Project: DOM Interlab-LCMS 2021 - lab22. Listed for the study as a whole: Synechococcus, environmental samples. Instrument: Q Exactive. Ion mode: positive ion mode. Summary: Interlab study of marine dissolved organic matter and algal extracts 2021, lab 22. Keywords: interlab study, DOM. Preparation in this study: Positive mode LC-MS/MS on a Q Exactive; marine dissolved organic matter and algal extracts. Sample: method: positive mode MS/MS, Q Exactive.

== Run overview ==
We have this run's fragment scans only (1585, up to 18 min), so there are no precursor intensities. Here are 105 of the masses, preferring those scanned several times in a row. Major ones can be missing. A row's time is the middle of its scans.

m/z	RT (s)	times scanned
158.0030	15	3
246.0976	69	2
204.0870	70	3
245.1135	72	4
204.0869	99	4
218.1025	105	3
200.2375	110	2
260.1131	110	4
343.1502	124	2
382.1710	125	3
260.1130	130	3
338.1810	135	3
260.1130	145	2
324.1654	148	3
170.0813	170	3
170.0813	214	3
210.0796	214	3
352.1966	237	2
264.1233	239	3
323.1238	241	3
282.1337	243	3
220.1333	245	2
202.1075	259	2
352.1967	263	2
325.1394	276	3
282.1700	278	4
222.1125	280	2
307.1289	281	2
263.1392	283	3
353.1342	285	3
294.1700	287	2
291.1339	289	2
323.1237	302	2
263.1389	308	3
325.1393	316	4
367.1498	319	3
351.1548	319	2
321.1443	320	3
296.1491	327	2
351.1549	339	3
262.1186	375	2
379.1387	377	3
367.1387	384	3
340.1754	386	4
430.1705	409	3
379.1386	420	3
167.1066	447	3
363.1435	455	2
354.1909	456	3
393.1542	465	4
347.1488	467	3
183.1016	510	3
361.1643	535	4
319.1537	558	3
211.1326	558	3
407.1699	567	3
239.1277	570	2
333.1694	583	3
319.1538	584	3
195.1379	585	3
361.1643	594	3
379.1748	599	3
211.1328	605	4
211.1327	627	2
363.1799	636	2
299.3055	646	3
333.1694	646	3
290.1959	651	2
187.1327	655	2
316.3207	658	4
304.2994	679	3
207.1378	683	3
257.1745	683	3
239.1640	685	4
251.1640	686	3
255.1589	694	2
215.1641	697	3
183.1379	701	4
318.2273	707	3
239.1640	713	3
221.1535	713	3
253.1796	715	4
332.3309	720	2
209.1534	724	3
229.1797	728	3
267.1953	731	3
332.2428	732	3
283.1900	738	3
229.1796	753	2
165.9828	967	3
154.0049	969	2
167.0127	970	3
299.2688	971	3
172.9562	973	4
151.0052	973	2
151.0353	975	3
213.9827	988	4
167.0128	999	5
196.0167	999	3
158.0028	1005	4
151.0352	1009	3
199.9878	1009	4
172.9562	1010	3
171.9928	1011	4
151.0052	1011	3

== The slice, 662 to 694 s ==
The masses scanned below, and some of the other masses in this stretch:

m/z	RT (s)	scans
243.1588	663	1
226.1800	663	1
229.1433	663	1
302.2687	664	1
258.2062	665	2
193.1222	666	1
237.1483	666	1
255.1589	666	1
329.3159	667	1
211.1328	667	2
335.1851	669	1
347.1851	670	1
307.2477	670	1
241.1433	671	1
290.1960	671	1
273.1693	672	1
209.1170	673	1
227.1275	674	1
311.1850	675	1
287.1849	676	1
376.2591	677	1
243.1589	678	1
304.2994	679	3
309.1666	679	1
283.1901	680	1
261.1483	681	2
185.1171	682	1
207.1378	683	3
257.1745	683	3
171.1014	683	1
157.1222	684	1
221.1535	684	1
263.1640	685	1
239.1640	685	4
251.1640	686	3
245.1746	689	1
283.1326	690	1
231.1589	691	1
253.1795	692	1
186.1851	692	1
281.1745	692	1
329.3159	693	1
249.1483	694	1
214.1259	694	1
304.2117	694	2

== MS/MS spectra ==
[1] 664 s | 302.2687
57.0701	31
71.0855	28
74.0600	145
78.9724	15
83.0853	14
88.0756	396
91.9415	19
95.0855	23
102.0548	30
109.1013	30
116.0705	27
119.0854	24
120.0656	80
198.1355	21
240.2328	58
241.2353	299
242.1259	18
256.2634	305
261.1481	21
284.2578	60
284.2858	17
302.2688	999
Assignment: Ion C17H36NO3+, likely [M+H]+ of C17H35NO3; structure open. Likely class: Carboxylic acids and derivatives.
Fragment ions:
m/z 57.0701 C4H9+
m/z 71.0855 C5H11+
m/z 74.0600 C3H8NO+
m/z 88.0756 C4H10NO+
m/z 95.0855 C7H11+
m/z 102.0548 C4H8NO2+
m/z 109.1013 C8H13+
m/z 116.0705 C5H10NO2+
m/z 119.0854 C9H11+
m/z 120.0656 C4H10NO3+
m/z 240.2328 C15H30NO+ (C2H6O2 lost)
m/z 256.2634 C16H34NO+ (CH2O2 lost)
m/z 284.2578 C17H34NO2+ (H2O lost)
m/z 302.2688 C17H36NO3+ (precursor)

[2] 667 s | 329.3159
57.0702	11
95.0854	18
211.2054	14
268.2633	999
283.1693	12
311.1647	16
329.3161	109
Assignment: [M+H]+ of C19H40N2O2; probably N,N-dimethyl-3-(tetradecanoylamino)propan-1-amine oxide, CCCCCCCCCCCCCC(=O)NCCC[N+](C)(C)[O-] or a near isomer. Likely class: Fatty Acyls.
Fragment ions:
m/z 268.2633 C17H34NO+ (C2H7NO lost)
m/z 329.3161 C19H41N2O2+ (precursor)

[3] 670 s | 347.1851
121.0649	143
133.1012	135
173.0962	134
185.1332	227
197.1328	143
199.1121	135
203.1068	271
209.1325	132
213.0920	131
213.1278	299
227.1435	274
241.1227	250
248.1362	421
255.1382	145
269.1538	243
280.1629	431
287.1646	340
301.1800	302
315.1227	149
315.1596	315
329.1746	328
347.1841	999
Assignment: Composition C20H27O5+; not identified further.
Fragment ions:
m/z 121.0649 C8H9O+
m/z 133.1012 C10H13+
m/z 173.0962 C12H13O+
m/z 185.1332 C14H17+
m/z 197.1328 C15H17+
m/z 199.1121 C14H15O+
m/z 203.1068 C13H15O2+
m/z 209.1325 C16H17+
m/z 213.1278 C15H17O+
m/z 227.1435 C16H19O+
m/z 241.1227 C16H17O2+
m/z 255.1382 C17H19O2+ (C3H8O3 lost)
m/z 269.1538 C18H21O2+ (C2H6O3 lost)
m/z 287.1646 C18H23O3+ (C2H4O2 lost)
m/z 301.1800 C19H25O3+ (CH2O2 lost)
m/z 315.1596 C19H23O4+ (CH4O lost)
m/z 329.1746 C20H25O4+ (H2O lost)
m/z 347.1841 C20H27O5+ (precursor)

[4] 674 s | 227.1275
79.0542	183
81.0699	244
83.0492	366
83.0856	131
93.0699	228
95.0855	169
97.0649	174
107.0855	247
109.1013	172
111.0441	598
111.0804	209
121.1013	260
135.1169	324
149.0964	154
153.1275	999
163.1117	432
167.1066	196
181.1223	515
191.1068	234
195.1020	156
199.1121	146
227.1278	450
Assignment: Composition C12H19O4+; not identified further.
Fragment ions:
m/z 79.0542 C6H7+
m/z 81.0699 C6H9+
m/z 83.0492 C5H7O+
m/z 83.0856 C6H11+
m/z 93.0699 C7H9+
m/z 95.0855 C7H11+
m/z 97.0649 C6H9O+
m/z 107.0855 C8H11+
m/z 109.1013 C8H13+
m/z 111.0441 C6H7O2+
m/z 111.0804 C7H11O+
m/z 121.1013 C9H13+
m/z 135.1169 C10H15+ (C2H4O4 lost)
m/z 149.0964 C10H13O+ (C2H6O3 lost)
m/z 153.1275 C10H17O+ (C2H2O3 lost)
m/z 163.1117 C11H15O+ (CH2O2 + H2O lost)
m/z 167.1066 C10H15O2+ (C2H4O2 lost)
m/z 181.1223 C11H17O2+ (CH2O2 lost)
m/z 191.1068 C12H15O2+ (2 H2O lost)
m/z 195.1020 C11H15O3+ (CH4O lost)
m/z 227.1278 C12H19O4+ (precursor)

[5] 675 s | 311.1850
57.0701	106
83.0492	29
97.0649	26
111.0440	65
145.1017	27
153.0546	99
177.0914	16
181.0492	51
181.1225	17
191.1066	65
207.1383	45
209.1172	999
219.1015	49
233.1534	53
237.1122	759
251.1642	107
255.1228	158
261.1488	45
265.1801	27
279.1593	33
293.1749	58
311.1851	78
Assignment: Ion C17H27O5+, likely [M+H]+ of C17H26O5; structure open.
Fragment ions:
m/z 57.0701 C4H9+
m/z 111.0440 C6H7O2+
m/z 153.0546 C8H9O3+
m/z 181.0492 C9H9O4+
m/z 191.1066 C12H15O2+
m/z 207.1383 C13H19O2+
m/z 209.1172 C12H17O3+
m/z 233.1534 C15H21O2+ (C2H6O3 lost)
m/z 237.1122 C13H17O4+ (C4H10O lost)
m/z 251.1642 C15H23O3+ (C2H4O2 lost)
m/z 255.1228 C13H19O5+ (C4H8 lost)
m/z 261.1488 C16H21O3+
m/z 293.1749 C17H25O4+ (H2O lost)
m/z 311.1851 C17H27O5+ (precursor)

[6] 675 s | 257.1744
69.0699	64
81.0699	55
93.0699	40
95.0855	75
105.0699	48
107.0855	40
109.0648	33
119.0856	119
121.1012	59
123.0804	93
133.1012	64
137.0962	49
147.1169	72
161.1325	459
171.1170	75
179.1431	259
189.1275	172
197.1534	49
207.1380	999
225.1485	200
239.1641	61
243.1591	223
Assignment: Ion C14H25O4+, likely [M+H]+ of C14H24O4; structure open.
Fragment ions:
m/z 69.0699 C5H9+
m/z 81.0699 C6H9+
m/z 93.0699 C7H9+
m/z 95.0855 C7H11+
m/z 105.0699 C8H9+
m/z 107.0855 C8H11+
m/z 119.0856 C9H11+
m/z 121.1012 C9H13+
m/z 123.0804 C8H11O+
m/z 133.1012 C10H13+
m/z 137.0962 C9H13O+
m/z 147.1169 C11H15+
m/z 161.1325 C12H17+
m/z 171.1170 C13H15+
m/z 179.1431 C12H19O+ (C2H6O3 lost)
m/z 189.1275 C13H17O+
m/z 197.1534 C12H21O2+ (C2H4O2 lost)
m/z 207.1380 C13H19O2+
m/z 225.1485 C13H21O3+ (CH4O lost)
m/z 239.1641 C14H23O3+ (H2O lost)
m/z 243.1591 C13H23O4+ (CH2 lost)

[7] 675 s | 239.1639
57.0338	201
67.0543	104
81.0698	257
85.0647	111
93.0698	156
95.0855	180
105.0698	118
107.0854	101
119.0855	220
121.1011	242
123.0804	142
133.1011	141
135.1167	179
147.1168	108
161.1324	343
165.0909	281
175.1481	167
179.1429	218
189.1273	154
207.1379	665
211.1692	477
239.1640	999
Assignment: Appears at about the same time as scan 6, and the two masses fit one molecule, C14H24O4, as [M+H]+ there and [M+H-H2O]+ here. The ion is then C14H23O3+.
Fragment ions:
m/z 57.0338 C3H5O+
m/z 67.0543 C5H7+
m/z 81.0698 C6H9+
m/z 85.0647 C5H9O+
m/z 93.0698 C7H9+
m/z 95.0855 C7H11+
m/z 105.0698 C8H9+
m/z 107.0854 C8H11+
m/z 119.0855 C9H11+
m/z 121.1011 C9H13+
m/z 123.0804 C8H11O+
m/z 133.1011 C10H13+
m/z 135.1167 C10H15+
m/z 147.1168 C11H15+ (C3H8O3 lost)
m/z 161.1324 C12H17+ (C2H6O3 lost)
m/z 165.0909 C10H13O2+ (C4H10O lost)
m/z 175.1481 C13H19+ (CH2O2 + H2O lost)
m/z 179.1429 C12H19O+ (C2H4O2 lost)
m/z 189.1273 C13H17O+
m/z 207.1379 C13H19O2+ (CH4O lost)
m/z 239.1640 C14H23O3+ (precursor)

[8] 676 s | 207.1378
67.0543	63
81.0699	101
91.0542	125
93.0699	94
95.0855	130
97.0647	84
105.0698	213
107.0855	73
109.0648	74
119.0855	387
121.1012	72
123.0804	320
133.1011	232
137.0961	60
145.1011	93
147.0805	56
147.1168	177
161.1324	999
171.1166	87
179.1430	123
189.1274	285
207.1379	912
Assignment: Composition C13H19O2+; not identified further.
Fragment ions:
m/z 67.0543 C5H7+
m/z 81.0699 C6H9+
m/z 91.0542 C7H7+
m/z 93.0699 C7H9+
m/z 95.0855 C7H11+
m/z 97.0647 C6H9O+
m/z 105.0698 C8H9+
m/z 107.0855 C8H11+
m/z 109.0648 C7H9O+ (C6H10O lost)
m/z 119.0855 C9H11+ (C4H8O2 lost)
m/z 121.1012 C9H13+ (C4H6O2 lost)
m/z 123.0804 C8H11O+ (C5H8O lost)
m/z 133.1011 C10H13+ (C3H6O2 lost)
m/z 137.0961 C9H13O+ (C4H6O lost)
m/z 145.1011 C11H13+ (C2H6O2 lost)
m/z 147.0805 C10H11O+ (C3H8O lost)
m/z 147.1168 C11H15+ (C2H4O2 lost)
m/z 161.1324 C12H17+ (CH2O2 lost)
m/z 171.1166 C13H15+ (2 H2O lost)
m/z 179.1430 C12H19O+ (CO lost)
m/z 189.1274 C13H17O+ (H2O lost)
m/z 207.1379 C13H19O2+ (precursor)

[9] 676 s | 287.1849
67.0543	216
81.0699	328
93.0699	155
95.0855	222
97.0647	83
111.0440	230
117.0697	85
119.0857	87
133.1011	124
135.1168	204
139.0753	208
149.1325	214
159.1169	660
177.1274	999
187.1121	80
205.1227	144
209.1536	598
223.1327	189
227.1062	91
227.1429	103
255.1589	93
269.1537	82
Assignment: Ion C15H27O5+, likely [M+H]+ of C15H26O5; structure open.
Fragment ions:
m/z 67.0543 C5H7+
m/z 81.0699 C6H9+
m/z 93.0699 C7H9+
m/z 95.0855 C7H11+
m/z 97.0647 C6H9O+
m/z 111.0440 C6H7O2+
m/z 117.0697 C9H9+
m/z 119.0857 C9H11+
m/z 133.1011 C10H13+
m/z 135.1168 C10H15+
m/z 139.0753 C8H11O2+
m/z 149.1325 C11H17+
m/z 159.1169 C12H15+
m/z 177.1274 C12H17O+
m/z 187.1121 C13H15O+
m/z 205.1227 C13H17O2+
m/z 209.1536 C13H21O2+ (C2H6O3 lost)
m/z 223.1327 C13H19O3+
m/z 255.1589 C14H23O4+ (CH4O lost)

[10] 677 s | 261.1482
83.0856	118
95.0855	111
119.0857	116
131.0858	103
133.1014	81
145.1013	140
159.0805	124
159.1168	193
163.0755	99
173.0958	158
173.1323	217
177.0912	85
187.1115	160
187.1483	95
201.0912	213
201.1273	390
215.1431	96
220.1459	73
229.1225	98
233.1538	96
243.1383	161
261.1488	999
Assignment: Composition C16H21O3+; not identified further.
Fragment ions:
m/z 83.0856 C6H11+
m/z 95.0855 C7H11+
m/z 119.0857 C9H11+
m/z 131.0858 C10H11+
m/z 133.1014 C10H13+
m/z 145.1013 C11H13+
m/z 159.0805 C11H11O+
m/z 159.1168 C12H15+
m/z 163.0755 C10H11O2+ (C6H10O lost)
m/z 173.0958 C12H13O+ (C4H8O2 lost)
m/z 173.1323 C13H17+ (C3H4O3 lost)
m/z 177.0912 C11H13O2+ (C5H8O lost)
m/z 187.1115 C13H15O+ (C3H6O2 lost)
m/z 187.1483 C14H19+ (C2H2O3 lost)
m/z 201.0912 C13H13O2+ (C3H8O lost)
m/z 201.1273 C14H17O+ (C2H4O2 lost)
m/z 215.1431 C15H19O+ (CH2O2 lost)
m/z 220.1459 C14H20O2+•
m/z 229.1225 C15H17O2+ (CH4O lost)
m/z 233.1538 C15H21O2+ (CO lost)
m/z 243.1383 C16H19O2+ (H2O lost)
m/z 261.1488 C16H21O3+ (precursor)

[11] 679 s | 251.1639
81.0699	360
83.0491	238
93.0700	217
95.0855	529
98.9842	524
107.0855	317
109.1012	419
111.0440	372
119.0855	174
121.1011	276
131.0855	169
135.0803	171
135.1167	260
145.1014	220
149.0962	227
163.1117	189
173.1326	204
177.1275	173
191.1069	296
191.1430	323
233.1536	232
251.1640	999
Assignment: Composition C15H23O3+; not identified further.
Fragment ions:
m/z 81.0699 C6H9+
m/z 83.0491 C5H7O+
m/z 93.0700 C7H9+
m/z 95.0855 C7H11+
m/z 107.0855 C8H11+
m/z 109.1012 C8H13+
m/z 111.0440 C6H7O2+
m/z 119.0855 C9H11+
m/z 121.1011 C9H13+
m/z 131.0855 C10H11+
m/z 135.0803 C9H11O+
m/z 135.1167 C10H15+
m/z 145.1014 C11H13+
m/z 149.0962 C10H13O+
m/z 163.1117 C11H15O+ (C4H8O2 lost)
m/z 173.1326 C13H17+ (C2H6O3 lost)
m/z 177.1275 C12H17O+ (C3H6O2 lost)
m/z 191.1069 C12H15O2+ (C3H8O lost)
m/z 191.1430 C13H19O+ (C2H4O2 lost)
m/z 233.1536 C15H21O2+ (H2O lost)
m/z 251.1640 C15H23O3+ (precursor)

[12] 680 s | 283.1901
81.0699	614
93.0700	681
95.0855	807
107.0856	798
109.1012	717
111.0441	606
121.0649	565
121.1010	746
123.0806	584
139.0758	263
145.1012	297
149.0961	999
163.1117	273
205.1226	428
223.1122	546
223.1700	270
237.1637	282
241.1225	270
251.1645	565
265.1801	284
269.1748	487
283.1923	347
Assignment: Ion C16H27O4+, likely [M+H]+ of C16H26O4; structure open.
Fragment ions:
m/z 81.0699 C6H9+
m/z 93.0700 C7H9+
m/z 95.0855 C7H11+
m/z 107.0856 C8H11+
m/z 109.1012 C8H13+
m/z 111.0441 C6H7O2+
m/z 121.0649 C8H9O+
m/z 121.1010 C9H13+
m/z 123.0806 C8H11O+
m/z 139.0758 C8H11O2+
m/z 145.1012 C11H13+
m/z 149.0961 C10H13O+
m/z 163.1117 C11H15O+
m/z 205.1226 C13H17O2+
m/z 223.1700 C14H23O2+ (C2H4O2 lost)
m/z 251.1645 C15H23O3+ (CH4O lost)
m/z 265.1801 C16H25O3+ (H2O lost)
m/z 269.1748 C15H25O4+ (CH2 lost)
m/z 283.1923 C16H27O4+ (precursor)

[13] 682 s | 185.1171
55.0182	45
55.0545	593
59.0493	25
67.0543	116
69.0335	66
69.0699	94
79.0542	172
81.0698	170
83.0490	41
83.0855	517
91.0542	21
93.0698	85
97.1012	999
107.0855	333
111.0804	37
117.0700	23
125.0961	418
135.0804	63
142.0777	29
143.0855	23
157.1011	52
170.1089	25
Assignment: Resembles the [M+H-H2O]+ spectrum of Azelaic acid (O=C(O)CCCCCCCC(=O)O, m/z 171.1016); the precursor differs by +CH2. That gives C10H17O3+. Reads as one more CH2 (methylated form or homolog).
Fragment ions:
m/z 55.0182 C3H3O+
m/z 55.0545 C4H7+
m/z 59.0493 C3H7O+
m/z 67.0543 C5H7+
m/z 69.0335 C4H5O+
m/z 69.0699 C5H9+
m/z 79.0542 C6H7+
m/z 81.0698 C6H9+
m/z 83.0490 C5H7O+
m/z 83.0855 C6H11+
m/z 91.0542 C7H7+
m/z 93.0698 C7H9+ (C3H8O3 lost)
m/z 97.1012 C7H13+ (C3H4O3 lost)
m/z 107.0855 C8H11+ (C2H6O3 lost)
m/z 111.0804 C7H11O+ (C3H6O2 lost)
m/z 125.0961 C8H13O+ (C2H4O2 lost)
m/z 135.0804 C9H11O+

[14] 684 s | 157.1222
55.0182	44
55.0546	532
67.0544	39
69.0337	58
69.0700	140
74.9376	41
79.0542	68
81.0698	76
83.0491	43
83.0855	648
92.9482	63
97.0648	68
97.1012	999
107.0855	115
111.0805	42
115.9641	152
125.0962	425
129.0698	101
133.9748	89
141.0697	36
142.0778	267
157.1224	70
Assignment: Composition C9H17O2+; not identified further.
Fragment ions:
m/z 55.0182 C3H3O+
m/z 55.0546 C4H7+
m/z 69.0337 C4H5O+ (C5H12O lost)
m/z 69.0700 C5H9+ (C4H8O2 lost)
m/z 79.0542 C6H7+
m/z 81.0698 C6H9+ (C3H8O2 lost)
m/z 83.0491 C5H7O+ (C4H10O lost)
m/z 83.0855 C6H11+ (C3H6O2 lost)
m/z 97.0648 C6H9O+ (C3H8O lost)
m/z 97.1012 C7H13+ (C2H4O2 lost)
m/z 107.0855 C8H11+
m/z 111.0805 C7H11O+ (C2H6O lost)
m/z 125.0962 C8H13O+ (CH4O lost)
m/z 157.1224 C9H17O2+ (precursor)

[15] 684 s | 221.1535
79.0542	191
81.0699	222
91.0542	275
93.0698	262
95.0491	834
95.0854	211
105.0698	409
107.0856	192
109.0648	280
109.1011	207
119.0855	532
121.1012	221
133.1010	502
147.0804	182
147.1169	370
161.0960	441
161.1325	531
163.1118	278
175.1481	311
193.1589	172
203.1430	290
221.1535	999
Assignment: Composition C14H21O2+; not identified further.
Fragment ions:
m/z 79.0542 C6H7+
m/z 81.0699 C6H9+
m/z 91.0542 C7H7+
m/z 93.0698 C7H9+
m/z 95.0491 C6H7O+
m/z 95.0854 C7H11+
m/z 105.0698 C8H9+
m/z 107.0856 C8H11+
m/z 109.0648 C7H9O+
m/z 109.1011 C8H13+
m/z 119.0855 C9H11+
m/z 121.1012 C9H13+
m/z 133.1010 C10H13+ (C4H8O2 lost)
m/z 147.0804 C10H11O+ (C4H10O lost)
m/z 147.1169 C11H15+ (C3H6O2 lost)
m/z 161.0960 C11H13O+ (C3H8O lost)
m/z 161.1325 C12H17+ (C2H4O2 lost)
m/z 163.1118 C11H15O+ (C3H6O lost)
m/z 175.1481 C13H19+ (CH2O2 lost)
m/z 193.1589 C13H21O+ (CO lost)
m/z 203.1430 C14H19O+ (H2O lost)
m/z 221.1535 C14H21O2+ (precursor)

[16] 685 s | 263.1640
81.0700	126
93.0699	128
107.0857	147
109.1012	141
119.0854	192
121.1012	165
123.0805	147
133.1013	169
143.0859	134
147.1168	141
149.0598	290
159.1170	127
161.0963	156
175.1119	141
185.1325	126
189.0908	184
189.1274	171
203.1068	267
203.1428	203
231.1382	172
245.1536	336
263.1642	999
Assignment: Composition C16H23O3+; not identified further.
Structure candidates for C16H24O4 [M+H-H2O]+, most likely first:
CC1CCCC=CC2CC(O)CC2C(O)C=CC(=O)O1 0.44
not listed 0.56
Fragment ions:
m/z 81.0700 C6H9+
m/z 93.0699 C7H9+
m/z 107.0857 C8H11+
m/z 109.1012 C8H13+
m/z 119.0854 C9H11+
m/z 121.1012 C9H13+
m/z 123.0805 C8H11O+
m/z 133.1013 C10H13+
m/z 143.0859 C11H11+
m/z 147.1168 C11H15+
m/z 149.0598 C9H9O2+
m/z 159.1170 C12H15+
m/z 161.0963 C11H13O+
m/z 175.1119 C12H15O+ (C4H8O2 lost)
m/z 185.1325 C14H17+ (C2H6O3 lost)
m/z 189.0908 C12H13O2+ (C4H10O lost)
m/z 189.1274 C13H17O+ (C3H6O2 lost)
m/z 203.1068 C13H15O2+ (C3H8O lost)
m/z 203.1428 C14H19O+ (C2H4O2 lost)
m/z 231.1382 C15H19O2+ (CH4O lost)
m/z 245.1536 C16H21O2+ (H2O lost)
m/z 263.1642 C16H23O3+ (precursor)

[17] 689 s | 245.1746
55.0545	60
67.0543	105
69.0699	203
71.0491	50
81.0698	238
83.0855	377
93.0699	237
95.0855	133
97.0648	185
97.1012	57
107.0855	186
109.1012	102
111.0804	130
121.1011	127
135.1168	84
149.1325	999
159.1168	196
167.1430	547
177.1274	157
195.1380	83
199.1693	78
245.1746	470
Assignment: Ion C13H25O4+, likely [M+H]+ of C13H24O4; structure open.
Structure candidates for C13H24O4 [M+H]+, most likely first:
12-methoxy-12-oxododecanoic acid, COC(=O)CCCCCCCCCCC(=O)O 0.08
Brassylic acid, O=C(O)CCCCCCCCCCCC(=O)O 0.03
not listed 0.89
Fragment ions:
m/z 55.0545 C4H7+
m/z 67.0543 C5H7+
m/z 69.0699 C5H9+
m/z 71.0491 C4H7O+
m/z 81.0698 C6H9+
m/z 83.0855 C6H11+
m/z 93.0699 C7H9+
m/z 95.0855 C7H11+
m/z 97.0648 C6H9O+
m/z 97.1012 C7H13+
m/z 107.0855 C8H11+
m/z 109.1012 C8H13+
m/z 111.0804 C7H11O+
m/z 121.1011 C9H13+
m/z 135.1168 C10H15+
m/z 149.1325 C11H17+
m/z 159.1168 C12H15+
m/z 167.1430 C11H19O+ (C2H6O3 lost)
m/z 177.1274 C12H17O+
m/z 195.1380 C12H19O2+
m/z 199.1693 C12H23O2+ (CH2O2 lost)
m/z 245.1746 C13H25O4+ (precursor)

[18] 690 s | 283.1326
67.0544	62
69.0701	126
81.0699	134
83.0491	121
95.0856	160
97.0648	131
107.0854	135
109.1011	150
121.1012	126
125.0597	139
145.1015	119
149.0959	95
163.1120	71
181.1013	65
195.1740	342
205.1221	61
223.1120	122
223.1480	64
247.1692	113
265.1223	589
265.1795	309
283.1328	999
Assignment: Composition C18H19O3+; not identified further.
Fragment ions:
m/z 67.0544 C5H7+
m/z 69.0701 C5H9+
m/z 81.0699 C6H9+
m/z 83.0491 C5H7O+
m/z 95.0856 C7H11+
m/z 97.0648 C6H9O+
m/z 107.0854 C8H11+
m/z 109.1011 C8H13+
m/z 121.1012 C9H13+
m/z 125.0597 C7H9O2+
m/z 145.1015 C11H13+
m/z 149.0959 C10H13O+
m/z 163.1120 C11H15O+
m/z 181.1013 C14H13+
m/z 223.1120 C16H15O+ (C2H4O2 lost)
m/z 265.1223 C18H17O2+ (H2O lost)
m/z 283.1328 C18H19O3+ (precursor)

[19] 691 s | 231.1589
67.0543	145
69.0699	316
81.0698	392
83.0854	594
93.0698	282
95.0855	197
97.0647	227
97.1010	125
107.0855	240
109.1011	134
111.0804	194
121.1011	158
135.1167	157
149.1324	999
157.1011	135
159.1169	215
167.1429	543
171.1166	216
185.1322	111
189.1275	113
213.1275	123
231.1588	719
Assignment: Level 2: Dodecanedioic acid | C12H22O4 | [M+H]+ | O=C(O)CCCCCCCCCCC(=O)O The spectrum does not place double bonds or branches. Compound class: Fatty Acyls.
Fragment ions:
m/z 67.0543 C5H7+
m/z 69.0699 C5H9+
m/z 81.0698 C6H9+
m/z 83.0854 C6H11+
m/z 93.0698 C7H9+
m/z 95.0855 C7H11+
m/z 97.0647 C6H9O+
m/z 97.1010 C7H13+
m/z 107.0855 C8H11+
m/z 109.1011 C8H13+
m/z 111.0804 C7H11O+
m/z 121.1011 C9H13+
m/z 135.1167 C10H15+
m/z 149.1324 C11H17+
m/z 159.1169 C12H15+
m/z 167.1429 C11H19O+ (CH2O2 + H2O lost)
m/z 231.1588 C12H23O4+ (precursor)

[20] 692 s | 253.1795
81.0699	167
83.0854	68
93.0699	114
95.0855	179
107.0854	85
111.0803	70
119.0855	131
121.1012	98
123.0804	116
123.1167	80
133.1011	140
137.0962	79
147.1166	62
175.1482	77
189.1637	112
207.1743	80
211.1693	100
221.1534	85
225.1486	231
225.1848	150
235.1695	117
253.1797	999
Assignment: Composition C15H25O3+; not identified further.
Fragment ions:
m/z 81.0699 C6H9+
m/z 83.0854 C6H11+
m/z 93.0699 C7H9+
m/z 95.0855 C7H11+
m/z 107.0854 C8H11+
m/z 111.0803 C7H11O+
m/z 119.0855 C9H11+
m/z 121.1012 C9H13+
m/z 123.0804 C8H11O+
m/z 123.1167 C9H15+
m/z 133.1011 C10H13+
m/z 137.0962 C9H13O+
m/z 147.1166 C11H15+
m/z 175.1482 C13H19+ (C2H6O3 lost)
m/z 189.1637 C14H21+ (CH2O2 + H2O lost)
m/z 207.1743 C14H23O+ (CH2O2 lost)
m/z 211.1693 C13H23O2+ (C2H2O lost)
m/z 221.1534 C14H21O2+ (CH4O lost)
m/z 225.1486 C13H21O3+ (C2H4 lost)
m/z 225.1848 C14H25O2+ (CO lost)
m/z 235.1695 C15H23O2+ (H2O lost)
m/z 253.1797 C15H25O3+ (precursor)

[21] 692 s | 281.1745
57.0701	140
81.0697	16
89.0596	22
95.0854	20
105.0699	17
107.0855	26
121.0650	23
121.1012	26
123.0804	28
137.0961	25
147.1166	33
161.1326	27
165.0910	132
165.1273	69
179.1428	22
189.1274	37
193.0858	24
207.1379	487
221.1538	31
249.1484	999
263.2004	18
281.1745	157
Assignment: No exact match. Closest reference: Methyl jasmonate, CCC=CCC1C(=O)CCC1CC(=O)OC ([M+H]+ 225.1485), shifted by +56.0262 (+C3H4O). Ion C16H25O4+, neutral C16H24O4. The scaffold is a hypothesis.
Fragment ions:
m/z 57.0701 C4H9+
m/z 81.0697 C6H9+
m/z 95.0854 C7H11+
m/z 105.0699 C8H9+
m/z 107.0855 C8H11+
m/z 121.1012 C9H13+
m/z 123.0804 C8H11O+
m/z 137.0961 C9H13O+
m/z 147.1166 C11H15+
m/z 161.1326 C12H17+
m/z 165.0910 C10H13O2+
m/z 165.1273 C11H17O+
m/z 179.1428 C12H19O+
m/z 189.1274 C13H17O+ (C3H8O3 lost)
m/z 193.0858 C11H13O3+ (C5H12O lost)
m/z 207.1379 C13H19O2+ (C3H6O2 lost)
m/z 221.1538 C14H21O2+ (C2H4O2 lost)
m/z 249.1484 C15H21O3+ (CH4O lost)
m/z 281.1745 C16H25O4+ (precursor)

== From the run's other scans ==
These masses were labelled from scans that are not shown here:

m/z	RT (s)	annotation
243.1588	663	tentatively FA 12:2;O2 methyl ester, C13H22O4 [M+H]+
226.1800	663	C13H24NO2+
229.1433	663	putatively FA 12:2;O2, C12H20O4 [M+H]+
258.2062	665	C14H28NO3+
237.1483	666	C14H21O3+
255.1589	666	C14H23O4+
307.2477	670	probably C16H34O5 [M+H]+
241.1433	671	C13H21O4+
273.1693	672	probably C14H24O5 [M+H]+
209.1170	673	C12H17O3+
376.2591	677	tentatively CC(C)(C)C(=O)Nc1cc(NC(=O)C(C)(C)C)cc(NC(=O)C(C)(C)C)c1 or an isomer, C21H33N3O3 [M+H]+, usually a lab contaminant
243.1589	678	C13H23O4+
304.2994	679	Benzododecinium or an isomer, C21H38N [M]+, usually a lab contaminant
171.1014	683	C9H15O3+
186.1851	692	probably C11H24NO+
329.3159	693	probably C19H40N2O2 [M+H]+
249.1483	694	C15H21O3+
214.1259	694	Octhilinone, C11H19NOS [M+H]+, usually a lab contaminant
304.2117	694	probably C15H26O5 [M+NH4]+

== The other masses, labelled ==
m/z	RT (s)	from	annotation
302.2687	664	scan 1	probably C17H35NO3 [M+H]+
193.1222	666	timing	probably [M+H-2H2O]+ of the molecule that gives 229.1433 (putatively FA 12:2;O2)
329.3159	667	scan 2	likely N,N-dimethyl-3-(tetradecanoylamino)propan-1-amine oxide or an isomer, C19H40N2O2 [M+H]+, usually a lab contaminant
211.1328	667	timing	probably [M+H-H2O]+ of the molecule that gives 229.1433 (putatively FA 12:2;O2)
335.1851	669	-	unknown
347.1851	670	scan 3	C20H27O5+
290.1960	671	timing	probably [M+NH4]+ of the molecule that gives 273.1693 (C14H24O5)
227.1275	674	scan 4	C12H19O4+
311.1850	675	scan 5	probably C17H26O5 [M+H]+
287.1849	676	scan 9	probably C15H26O5 [M+H]+
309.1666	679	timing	probably [M+Na]+ of the molecule that gives 287.1849 (C15H26O5)
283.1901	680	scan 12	probably C16H26O4 [M+H]+
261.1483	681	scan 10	C16H21O3+
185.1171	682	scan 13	C10H17O3+
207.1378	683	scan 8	C13H19O2+
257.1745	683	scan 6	probably C14H24O4 [M+H]+
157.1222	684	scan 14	C9H17O2+
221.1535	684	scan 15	C14H21O2+
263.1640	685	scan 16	C16H23O3+
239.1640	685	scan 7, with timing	probably [M+H-H2O]+ of the molecule that gives 257.1745 (C14H24O4)
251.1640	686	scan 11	C15H23O3+
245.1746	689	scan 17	probably C13H24O4 [M+H]+
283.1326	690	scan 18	C18H19O3+
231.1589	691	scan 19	putatively Dodecanedioic acid or an isomer, C12H22O4 [M+H]+
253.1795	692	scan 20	C15H25O3+
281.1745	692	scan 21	probably C16H24O4 [M+H]+

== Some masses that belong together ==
- At 663 s, 3 masses probably come from one molecule, putatively FA 12:2;O2 (C12H20O4): 229.1433 [M+H]+, 211.1328 [M+H-H2O]+ and 193.1222 [M+H-2H2O]+.
- At 672 s, 2 masses probably come from one molecule, C14H24O5: 273.1693 [M+H]+ and 290.1960 [M+NH4]+.
- At 676 s, 2 masses probably come from one molecule, C15H26O5: 287.1849 [M+H]+ and 309.1666 [M+Na]+.
- At 683 s, 2 masses probably come from one molecule, C14H24O4: 257.1745 [M+H]+ and 239.1640 [M+H-H2O]+.